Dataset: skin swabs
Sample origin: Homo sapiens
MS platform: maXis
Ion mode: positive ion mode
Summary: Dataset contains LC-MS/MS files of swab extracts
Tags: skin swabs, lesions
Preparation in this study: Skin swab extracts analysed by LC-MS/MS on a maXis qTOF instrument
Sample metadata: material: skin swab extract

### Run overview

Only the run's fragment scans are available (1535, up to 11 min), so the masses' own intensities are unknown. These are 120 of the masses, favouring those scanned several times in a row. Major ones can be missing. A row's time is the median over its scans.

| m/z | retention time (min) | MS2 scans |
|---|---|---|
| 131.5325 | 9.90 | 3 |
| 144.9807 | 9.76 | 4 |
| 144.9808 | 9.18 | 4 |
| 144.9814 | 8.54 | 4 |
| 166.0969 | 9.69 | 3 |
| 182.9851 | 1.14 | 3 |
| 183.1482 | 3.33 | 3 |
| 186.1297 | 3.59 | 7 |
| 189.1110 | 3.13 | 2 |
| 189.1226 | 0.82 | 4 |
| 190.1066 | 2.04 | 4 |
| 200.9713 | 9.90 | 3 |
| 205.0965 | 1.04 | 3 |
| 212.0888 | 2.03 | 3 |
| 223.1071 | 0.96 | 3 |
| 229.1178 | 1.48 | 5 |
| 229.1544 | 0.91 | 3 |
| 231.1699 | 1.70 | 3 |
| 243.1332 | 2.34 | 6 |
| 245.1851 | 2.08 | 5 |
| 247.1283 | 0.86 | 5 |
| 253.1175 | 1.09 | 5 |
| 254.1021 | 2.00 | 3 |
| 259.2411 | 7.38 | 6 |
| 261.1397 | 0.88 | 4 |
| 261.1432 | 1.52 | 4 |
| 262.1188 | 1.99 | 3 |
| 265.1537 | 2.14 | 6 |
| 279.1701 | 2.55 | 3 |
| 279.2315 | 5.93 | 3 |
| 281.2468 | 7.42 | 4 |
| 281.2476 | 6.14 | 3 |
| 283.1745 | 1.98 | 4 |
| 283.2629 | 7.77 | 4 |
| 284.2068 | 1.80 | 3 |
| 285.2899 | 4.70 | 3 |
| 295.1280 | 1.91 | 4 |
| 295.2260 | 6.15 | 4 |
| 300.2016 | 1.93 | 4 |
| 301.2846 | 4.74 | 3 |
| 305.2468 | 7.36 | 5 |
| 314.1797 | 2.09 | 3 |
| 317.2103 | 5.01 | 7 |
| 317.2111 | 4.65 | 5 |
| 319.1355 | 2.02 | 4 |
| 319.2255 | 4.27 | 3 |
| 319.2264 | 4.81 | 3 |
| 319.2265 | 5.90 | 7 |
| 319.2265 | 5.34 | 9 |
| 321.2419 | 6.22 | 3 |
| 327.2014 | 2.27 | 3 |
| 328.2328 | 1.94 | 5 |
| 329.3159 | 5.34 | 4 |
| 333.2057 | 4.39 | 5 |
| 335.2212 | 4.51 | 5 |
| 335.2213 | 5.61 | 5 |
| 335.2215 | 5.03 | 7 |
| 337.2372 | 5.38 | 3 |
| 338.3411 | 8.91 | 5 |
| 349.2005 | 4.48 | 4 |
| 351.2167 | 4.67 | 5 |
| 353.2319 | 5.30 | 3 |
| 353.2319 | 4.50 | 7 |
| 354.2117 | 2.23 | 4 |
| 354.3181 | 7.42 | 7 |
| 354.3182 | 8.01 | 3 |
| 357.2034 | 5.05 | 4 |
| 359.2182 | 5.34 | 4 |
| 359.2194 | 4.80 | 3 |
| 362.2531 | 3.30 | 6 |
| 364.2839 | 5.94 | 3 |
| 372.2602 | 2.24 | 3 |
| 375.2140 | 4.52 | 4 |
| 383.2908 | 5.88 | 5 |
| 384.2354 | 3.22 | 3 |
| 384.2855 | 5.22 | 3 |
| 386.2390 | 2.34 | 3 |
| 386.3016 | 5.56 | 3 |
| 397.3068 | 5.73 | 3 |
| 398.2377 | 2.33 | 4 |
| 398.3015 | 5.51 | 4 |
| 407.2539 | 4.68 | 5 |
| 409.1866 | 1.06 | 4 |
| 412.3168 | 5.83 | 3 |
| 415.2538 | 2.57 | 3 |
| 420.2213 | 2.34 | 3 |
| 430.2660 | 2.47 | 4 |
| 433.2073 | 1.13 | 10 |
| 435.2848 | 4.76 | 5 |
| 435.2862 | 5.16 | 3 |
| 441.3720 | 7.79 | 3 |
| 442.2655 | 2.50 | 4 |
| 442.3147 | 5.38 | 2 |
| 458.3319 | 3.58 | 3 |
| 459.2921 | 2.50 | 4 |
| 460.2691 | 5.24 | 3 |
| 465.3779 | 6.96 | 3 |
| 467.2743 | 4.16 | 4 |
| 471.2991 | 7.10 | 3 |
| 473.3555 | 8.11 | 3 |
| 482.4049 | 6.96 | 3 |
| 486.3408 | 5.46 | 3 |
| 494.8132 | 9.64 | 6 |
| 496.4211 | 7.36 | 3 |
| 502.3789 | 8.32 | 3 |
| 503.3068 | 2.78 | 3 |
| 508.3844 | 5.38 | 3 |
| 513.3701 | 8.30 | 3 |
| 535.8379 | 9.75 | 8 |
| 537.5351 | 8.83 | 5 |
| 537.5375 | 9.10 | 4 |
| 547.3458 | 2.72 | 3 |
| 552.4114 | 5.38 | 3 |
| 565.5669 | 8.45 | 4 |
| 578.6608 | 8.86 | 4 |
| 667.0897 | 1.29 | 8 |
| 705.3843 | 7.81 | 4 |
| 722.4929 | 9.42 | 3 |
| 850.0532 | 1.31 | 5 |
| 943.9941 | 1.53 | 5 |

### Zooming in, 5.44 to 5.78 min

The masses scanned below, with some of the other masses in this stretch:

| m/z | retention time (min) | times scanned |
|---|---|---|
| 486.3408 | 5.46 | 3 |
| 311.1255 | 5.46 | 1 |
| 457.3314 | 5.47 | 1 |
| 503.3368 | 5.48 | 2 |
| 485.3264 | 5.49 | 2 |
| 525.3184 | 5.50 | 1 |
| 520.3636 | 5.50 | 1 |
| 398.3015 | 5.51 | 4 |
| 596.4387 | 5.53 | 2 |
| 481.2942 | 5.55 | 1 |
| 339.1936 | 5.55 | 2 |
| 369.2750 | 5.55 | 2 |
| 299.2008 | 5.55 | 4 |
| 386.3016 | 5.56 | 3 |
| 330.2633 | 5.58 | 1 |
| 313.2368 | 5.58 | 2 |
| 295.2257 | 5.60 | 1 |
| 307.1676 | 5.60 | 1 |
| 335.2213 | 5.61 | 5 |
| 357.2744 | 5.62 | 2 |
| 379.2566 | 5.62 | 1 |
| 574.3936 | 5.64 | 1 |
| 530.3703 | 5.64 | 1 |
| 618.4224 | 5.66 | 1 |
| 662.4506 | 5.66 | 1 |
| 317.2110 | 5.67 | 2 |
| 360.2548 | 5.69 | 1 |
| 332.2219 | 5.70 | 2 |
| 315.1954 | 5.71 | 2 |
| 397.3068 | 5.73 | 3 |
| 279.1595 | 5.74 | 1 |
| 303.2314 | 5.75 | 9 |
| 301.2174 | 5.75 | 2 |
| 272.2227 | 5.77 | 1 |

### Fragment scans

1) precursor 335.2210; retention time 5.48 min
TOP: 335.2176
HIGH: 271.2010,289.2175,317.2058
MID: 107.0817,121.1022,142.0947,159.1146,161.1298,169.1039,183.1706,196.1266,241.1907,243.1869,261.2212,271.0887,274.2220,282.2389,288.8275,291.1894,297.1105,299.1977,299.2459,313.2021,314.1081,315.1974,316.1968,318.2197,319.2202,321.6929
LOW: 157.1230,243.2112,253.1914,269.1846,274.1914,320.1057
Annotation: Ion C20H31O4+, likely [M+H]+ of C20H30O4; structure open. Some main peaks are unassigned, so the spectrum may be mixed.

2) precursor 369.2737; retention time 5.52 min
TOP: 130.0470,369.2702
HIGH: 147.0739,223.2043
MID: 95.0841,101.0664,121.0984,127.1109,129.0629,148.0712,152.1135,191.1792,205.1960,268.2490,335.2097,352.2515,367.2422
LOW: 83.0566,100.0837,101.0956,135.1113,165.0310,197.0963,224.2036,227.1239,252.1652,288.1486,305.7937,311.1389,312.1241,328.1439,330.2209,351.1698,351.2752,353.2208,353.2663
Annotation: Ion C20H37N2O4+, likely [M+H]+ of C20H36N2O4; structure open.

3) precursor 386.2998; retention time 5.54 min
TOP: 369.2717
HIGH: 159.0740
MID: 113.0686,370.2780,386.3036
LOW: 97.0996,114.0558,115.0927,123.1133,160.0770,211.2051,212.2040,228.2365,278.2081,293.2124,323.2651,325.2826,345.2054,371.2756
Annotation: Comes out with scan 2, and together they fit one molecule, C20H36N2O4, as [M+H]+ there and [M+NH4]+ here. Without that clue: Tentatively Citrulline-C14:0, CCCCCCCCCCCCCC(=O)NC(CCCNC(N)=O)C(=O)O or a related isomer (C20H39N3O4, [M+H]+). This structure is predicted, not taken from a compound database.
Peaks: 386.3036 = C20H40N3O4+ precursor; 369.2717 = C20H37N2O4+ loss of NH3; 211.2051 = C14H27O+; 114.0558 = C5H8NO2+

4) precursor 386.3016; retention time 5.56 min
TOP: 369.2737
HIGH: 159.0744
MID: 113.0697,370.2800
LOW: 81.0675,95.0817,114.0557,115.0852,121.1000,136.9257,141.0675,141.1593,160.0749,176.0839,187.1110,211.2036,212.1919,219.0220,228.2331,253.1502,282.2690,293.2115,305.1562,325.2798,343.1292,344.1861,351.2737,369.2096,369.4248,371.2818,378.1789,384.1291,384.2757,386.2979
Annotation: Appears at about the same time as scan 2, and together they fit one molecule, C20H36N2O4, as [M+H]+ there and [M+NH4]+ here. Without that clue: Tentatively Citrulline-C14:0, CCCCCCCCCCCCCC(=O)NC(CCCNC(N)=O)C(=O)O or a related isomer (C20H39N3O4, [M+H]+). This structure is predicted, not taken from a compound database. Class: Carboxylic acids and derivatives.
Peaks: 386.2979 = C20H40N3O4+ precursor; 369.2737 = C20H37N2O4+ loss of NH3; 159.0744 = C6H11N2O3+; 113.0697 = C5H9N2O+

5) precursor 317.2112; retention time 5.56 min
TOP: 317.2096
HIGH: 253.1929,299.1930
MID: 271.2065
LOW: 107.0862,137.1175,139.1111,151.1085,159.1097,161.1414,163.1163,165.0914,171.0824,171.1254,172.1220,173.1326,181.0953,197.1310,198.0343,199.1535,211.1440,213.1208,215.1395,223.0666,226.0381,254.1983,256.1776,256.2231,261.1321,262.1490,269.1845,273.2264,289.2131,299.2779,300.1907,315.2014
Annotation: Elutes with scan 1, and the two masses fit one molecule, C20H30O4, as [M+H]+ there and [M+H-H2O]+ here. That would make the ion C20H29O3+.

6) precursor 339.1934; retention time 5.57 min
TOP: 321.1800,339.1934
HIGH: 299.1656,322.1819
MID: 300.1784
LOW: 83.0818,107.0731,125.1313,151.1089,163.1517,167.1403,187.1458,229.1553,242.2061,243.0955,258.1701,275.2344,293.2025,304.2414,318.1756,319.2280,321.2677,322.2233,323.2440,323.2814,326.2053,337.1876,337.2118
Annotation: Ion C20H28NaO3+, likely [M+Na]+ of C20H28O3; structure open. This scan alone may not settle the call.
Chance of each structure for C20H28O3 [M+Na]+: CC(C)(O)c1ccc2c(c1)CCC1C(C)(C(=O)O)CCCC21C: 0.16; CC(C)c1ccc2c(c1)C(O)CC1C(C)(C(=O)O)CCCC21C: 0.08; something else: 0.76
Peaks: 339.1934 = C20H28NaO3+ precursor; 321.1800 = C20H26NaO2+ loss of H2O; 229.1553 = C14H22NaO+; 167.1403 = C9H20NaO+; 151.1089 = C8H16NaO+; 125.1313 = C9H17+

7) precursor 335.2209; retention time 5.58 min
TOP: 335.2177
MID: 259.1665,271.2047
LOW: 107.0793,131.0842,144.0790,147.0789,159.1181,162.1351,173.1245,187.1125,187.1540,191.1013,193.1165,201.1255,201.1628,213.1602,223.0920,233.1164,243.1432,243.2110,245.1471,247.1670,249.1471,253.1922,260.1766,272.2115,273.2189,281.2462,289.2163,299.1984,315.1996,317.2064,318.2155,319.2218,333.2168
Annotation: The ion is C20H31O4+.
Peaks: 335.2177 = C20H31O4+ precursor; 299.1984 = C20H27O2+ loss of 2 H2O; 289.2163 = C19H29O2+ loss of CH2O2; 273.2189 = C19H29O+ loss of CH2O3; 271.2047 = C19H27O+ loss of CH2O2 + H2O; 259.1665 = C17H23O2+ loss of C3H8O2; 253.1922 = C19H25+; 249.1471 = C15H21O3+ loss of C5H10O; 247.1670 = C16H23O2+ loss of C4H8O2; 243.2110 = C18H27+ loss of C2H4O4; 233.1164 = C14H17O3+; 201.1628 = C15H21+; 201.1255 = C14H17O+; 187.1125 = C13H15O+; 159.1181 = C12H15+; 147.0789 = C10H11O+; 131.0842 = C10H11+

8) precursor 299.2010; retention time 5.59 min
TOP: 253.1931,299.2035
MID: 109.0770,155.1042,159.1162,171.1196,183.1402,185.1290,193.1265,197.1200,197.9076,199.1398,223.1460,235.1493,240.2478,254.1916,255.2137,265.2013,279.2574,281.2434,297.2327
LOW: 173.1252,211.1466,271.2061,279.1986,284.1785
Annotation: Tentative composition C20H27O2+.

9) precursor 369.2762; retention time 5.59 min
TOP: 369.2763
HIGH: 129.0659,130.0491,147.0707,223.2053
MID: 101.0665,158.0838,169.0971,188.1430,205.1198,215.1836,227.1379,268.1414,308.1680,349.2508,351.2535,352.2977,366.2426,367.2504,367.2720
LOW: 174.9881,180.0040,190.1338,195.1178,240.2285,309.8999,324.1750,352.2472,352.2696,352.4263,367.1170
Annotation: Appears at about the same time as scan 3, and the two masses fit one molecule, C20H39N3O4, as [M+H]+ there and [M+H-NH3]+ here. The ion is then C20H37N2O4+.
Peaks: 369.2763 = C20H37N2O4+ precursor; 352.2472 = C20H34NO4+ loss of NH3; 227.1379 = C11H19N2O3+; 223.2053 = C15H27O+; 205.1198 = C8H17N2O4+; 195.1178 = C15H15+; 188.1430 = C13H18N+; 169.0971 = C8H13N2O2+; 130.0491 = C5H8NO3+; 129.0659 = C5H9N2O2+

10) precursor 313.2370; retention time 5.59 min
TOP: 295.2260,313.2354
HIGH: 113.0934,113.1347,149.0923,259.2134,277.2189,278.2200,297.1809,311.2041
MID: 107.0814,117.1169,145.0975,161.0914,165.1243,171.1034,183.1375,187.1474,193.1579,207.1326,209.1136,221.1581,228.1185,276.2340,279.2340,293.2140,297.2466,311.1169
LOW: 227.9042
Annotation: Tentative composition C18H33O4+. Some main peaks are unassigned, so the spectrum may be mixed.

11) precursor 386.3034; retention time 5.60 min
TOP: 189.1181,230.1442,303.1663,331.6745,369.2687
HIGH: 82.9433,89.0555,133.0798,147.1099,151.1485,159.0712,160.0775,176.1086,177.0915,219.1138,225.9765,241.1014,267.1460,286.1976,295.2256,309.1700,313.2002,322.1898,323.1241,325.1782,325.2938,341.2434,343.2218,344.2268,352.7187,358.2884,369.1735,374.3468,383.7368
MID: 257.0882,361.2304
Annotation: Appears at about the same time as scan 2, and the two masses fit one molecule, C20H36N2O4, as [M+H]+ there and [M+NH4]+ here. So this ion is probably C20H40N3O4+.

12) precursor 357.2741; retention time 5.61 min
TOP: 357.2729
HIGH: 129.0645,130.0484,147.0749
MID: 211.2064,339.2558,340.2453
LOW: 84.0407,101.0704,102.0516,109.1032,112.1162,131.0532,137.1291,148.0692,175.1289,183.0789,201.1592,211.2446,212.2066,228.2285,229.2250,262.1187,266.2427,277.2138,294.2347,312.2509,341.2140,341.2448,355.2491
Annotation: Tentatively Gln-C14:0, CCCCCCCCCCCCCC(=O)NC(CCC(N)=O)C(=O)O or a related isomer (C19H36N2O4, [M+H]+).
Peaks: 357.2729 = C19H37N2O4+ precursor; 341.2448 = C18H33N2O4+ loss of CH4; 340.2453 = C19H34NO4+ loss of NH3; 211.2064 = C14H27O+; 147.0749 = C5H11N2O3+; 130.0484 = C5H8NO3+; 129.0645 = C5H9N2O2+; 101.0704 = C4H9N2O+

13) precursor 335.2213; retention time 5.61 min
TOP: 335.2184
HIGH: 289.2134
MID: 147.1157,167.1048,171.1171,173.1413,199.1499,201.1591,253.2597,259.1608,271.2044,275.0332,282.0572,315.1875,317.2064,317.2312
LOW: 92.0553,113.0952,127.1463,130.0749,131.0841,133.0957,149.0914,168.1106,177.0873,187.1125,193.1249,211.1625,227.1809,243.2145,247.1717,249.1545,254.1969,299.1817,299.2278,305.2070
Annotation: Ion C20H31O4+, likely [M+H]+ of C20H30O4; structure open.

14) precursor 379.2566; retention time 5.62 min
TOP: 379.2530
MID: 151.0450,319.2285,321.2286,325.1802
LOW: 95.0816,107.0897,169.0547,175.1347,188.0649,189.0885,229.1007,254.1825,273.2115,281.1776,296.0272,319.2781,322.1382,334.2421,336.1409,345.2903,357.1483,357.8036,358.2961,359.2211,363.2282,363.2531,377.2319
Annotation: Appears at about the same time as scan 12, and together they fit one molecule, C19H36N2O4, as [M+H]+ there and [M+Na]+ here. That would make the ion C19H36N2NaO4+.

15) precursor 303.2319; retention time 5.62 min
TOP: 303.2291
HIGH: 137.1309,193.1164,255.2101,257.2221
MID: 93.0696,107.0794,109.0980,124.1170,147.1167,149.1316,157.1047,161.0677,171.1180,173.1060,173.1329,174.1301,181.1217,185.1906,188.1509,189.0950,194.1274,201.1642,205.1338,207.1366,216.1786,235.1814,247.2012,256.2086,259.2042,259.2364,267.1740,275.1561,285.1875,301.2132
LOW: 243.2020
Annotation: Tentative composition C20H31O2+.

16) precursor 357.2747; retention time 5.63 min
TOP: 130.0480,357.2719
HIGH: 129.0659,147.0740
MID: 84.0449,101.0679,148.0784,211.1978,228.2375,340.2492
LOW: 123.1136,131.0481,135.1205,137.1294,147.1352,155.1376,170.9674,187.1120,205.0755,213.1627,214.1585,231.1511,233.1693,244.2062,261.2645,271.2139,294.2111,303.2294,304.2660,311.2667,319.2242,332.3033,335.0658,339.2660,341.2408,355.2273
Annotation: Losses from the precursor: NH3 to 340.2492. Low-mass fragments fit 84.0449 C4H6NO+.

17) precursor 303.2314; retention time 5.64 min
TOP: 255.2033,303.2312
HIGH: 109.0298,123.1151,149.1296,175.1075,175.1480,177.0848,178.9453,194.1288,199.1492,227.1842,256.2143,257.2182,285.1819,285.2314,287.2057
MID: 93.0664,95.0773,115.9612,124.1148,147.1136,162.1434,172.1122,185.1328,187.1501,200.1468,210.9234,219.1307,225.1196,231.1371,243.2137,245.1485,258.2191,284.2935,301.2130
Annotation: Tentative composition C20H31O2+. Some main peaks are unassigned, so the spectrum may be mixed.

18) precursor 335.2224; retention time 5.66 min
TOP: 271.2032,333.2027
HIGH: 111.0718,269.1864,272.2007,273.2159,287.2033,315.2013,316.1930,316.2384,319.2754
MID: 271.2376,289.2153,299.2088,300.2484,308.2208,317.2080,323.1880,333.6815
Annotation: Losses from the precursor: CH2O2 to 289.2153. Candidate ion formulas, none certain: C20H31O4+, score 0.74. If right, neutral C20H30O4, [M+H]+. Assuming C20H31O4+: fragments: 317.2080 C20H29O3+, 289.2153 C19H29O2+, 287.2033 C19H27O2+, 271.2032 C19H27O+.

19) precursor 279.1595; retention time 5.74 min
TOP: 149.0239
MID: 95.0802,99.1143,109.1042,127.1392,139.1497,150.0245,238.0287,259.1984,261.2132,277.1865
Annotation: Ion C16H23O4+, likely [M+H]+ of C16H22O4; structure open. Some main peaks are unassigned, so the spectrum may be mixed.

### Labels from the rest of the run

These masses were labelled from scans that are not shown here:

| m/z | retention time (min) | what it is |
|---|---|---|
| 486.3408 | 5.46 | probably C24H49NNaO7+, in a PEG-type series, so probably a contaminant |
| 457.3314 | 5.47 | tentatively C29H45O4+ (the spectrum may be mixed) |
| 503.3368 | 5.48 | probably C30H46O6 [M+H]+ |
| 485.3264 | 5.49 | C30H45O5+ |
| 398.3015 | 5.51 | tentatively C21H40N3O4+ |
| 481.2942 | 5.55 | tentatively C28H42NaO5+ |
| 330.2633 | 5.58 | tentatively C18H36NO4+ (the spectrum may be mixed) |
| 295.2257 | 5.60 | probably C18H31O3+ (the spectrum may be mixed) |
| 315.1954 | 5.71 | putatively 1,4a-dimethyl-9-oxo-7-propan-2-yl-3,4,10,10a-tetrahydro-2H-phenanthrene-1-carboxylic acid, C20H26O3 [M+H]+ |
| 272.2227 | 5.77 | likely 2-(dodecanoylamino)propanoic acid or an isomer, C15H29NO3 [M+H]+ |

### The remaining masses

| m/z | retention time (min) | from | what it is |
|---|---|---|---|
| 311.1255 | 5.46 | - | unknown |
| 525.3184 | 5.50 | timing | probably [M+Na]+ of the molecule that gives 503.3368 (C30H46O6) |
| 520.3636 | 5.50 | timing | probably [M+NH4]+ of the molecule that gives 503.3368 (C30H46O6) |
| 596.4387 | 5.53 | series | probably a PEG-type polymer or detergent, in a series 44.026 Da apart in neutral mass |
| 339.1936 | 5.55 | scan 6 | probably C20H28O3 [M+Na]+ |
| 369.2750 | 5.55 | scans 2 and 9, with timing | probably [M+H-NH3]+ of the molecule that gives 386.3016 (tentatively Citrulline-C14:0 or an isomer) |
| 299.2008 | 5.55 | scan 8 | tentatively C20H27O2+ |
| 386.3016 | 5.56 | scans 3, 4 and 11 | tentatively Citrulline-C14:0 or an isomer, C20H39N3O4 [M+H]+ |
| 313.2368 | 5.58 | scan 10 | tentatively C18H33O4+ (the spectrum may be mixed) |
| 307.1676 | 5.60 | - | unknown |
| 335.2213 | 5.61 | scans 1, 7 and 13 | probably C20H30O4 [M+H]+ (the spectrum may be mixed) |
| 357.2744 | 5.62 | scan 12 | tentatively Gln-C14:0 or an isomer, C19H36N2O4 [M+H]+ |
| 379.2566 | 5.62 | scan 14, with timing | probably [M+Na]+ of the molecule that gives 357.2744 (tentatively Gln-C14:0 or an isomer) |
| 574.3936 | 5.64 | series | probably a PEG-type polymer or detergent, in a series 44.026 Da apart in neutral mass |
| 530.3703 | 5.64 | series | probably a PEG-type polymer or detergent, in a series 44.026 Da apart in neutral mass |
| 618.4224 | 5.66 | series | probably a PEG-type polymer or detergent, in a series 44.026 Da apart in neutral mass |
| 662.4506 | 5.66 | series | probably a PEG-type polymer or detergent, in a series 44.026 Da apart in neutral mass |
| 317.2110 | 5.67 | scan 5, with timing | probably [M+H-H2O]+ of the molecule that gives 335.2213 (C20H30O4) |
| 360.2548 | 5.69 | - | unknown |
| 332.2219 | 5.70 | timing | probably [M+NH4]+ of the molecule that gives 315.1954 (C20H26O3) |
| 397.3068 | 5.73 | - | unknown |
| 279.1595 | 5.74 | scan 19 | probably C16H22O4 [M+H]+ (the spectrum may be mixed) |
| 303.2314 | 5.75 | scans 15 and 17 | tentatively C20H31O2+ |
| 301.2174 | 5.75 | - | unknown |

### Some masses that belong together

- At 5.48 min, 3 masses probably come from one molecule, C30H46O6: 503.3368 [M+H]+, 525.3184 [M+Na]+ and 520.3636 [M+NH4]+.
- At 5.56 min, 2 masses probably come from one molecule, tentatively Citrulline-C14:0 or an isomer (C20H39N3O4): 386.3016 [M+H]+ and 369.2750 [M+H-NH3]+.
- At 5.61 min, 2 masses probably come from one molecule, C20H30O4: 335.2213 [M+H]+ and 317.2110 [M+H-H2O]+.
- At 5.62 min, 2 masses probably come from one molecule, tentatively Gln-C14:0 or an isomer (C19H36N2O4): 357.2744 [M+H]+ and 379.2566 [M+Na]+.
- At 5.71 min, 2 masses probably come from one molecule, putatively 1,4a-dimethyl-9-oxo-7-propan-2-yl-3,4,10,10a-tetrahydro-2H-phenanthrene-1-carboxylic acid (C20H26O3): 315.1954 [M+H]+ and 332.2219 [M+NH4]+.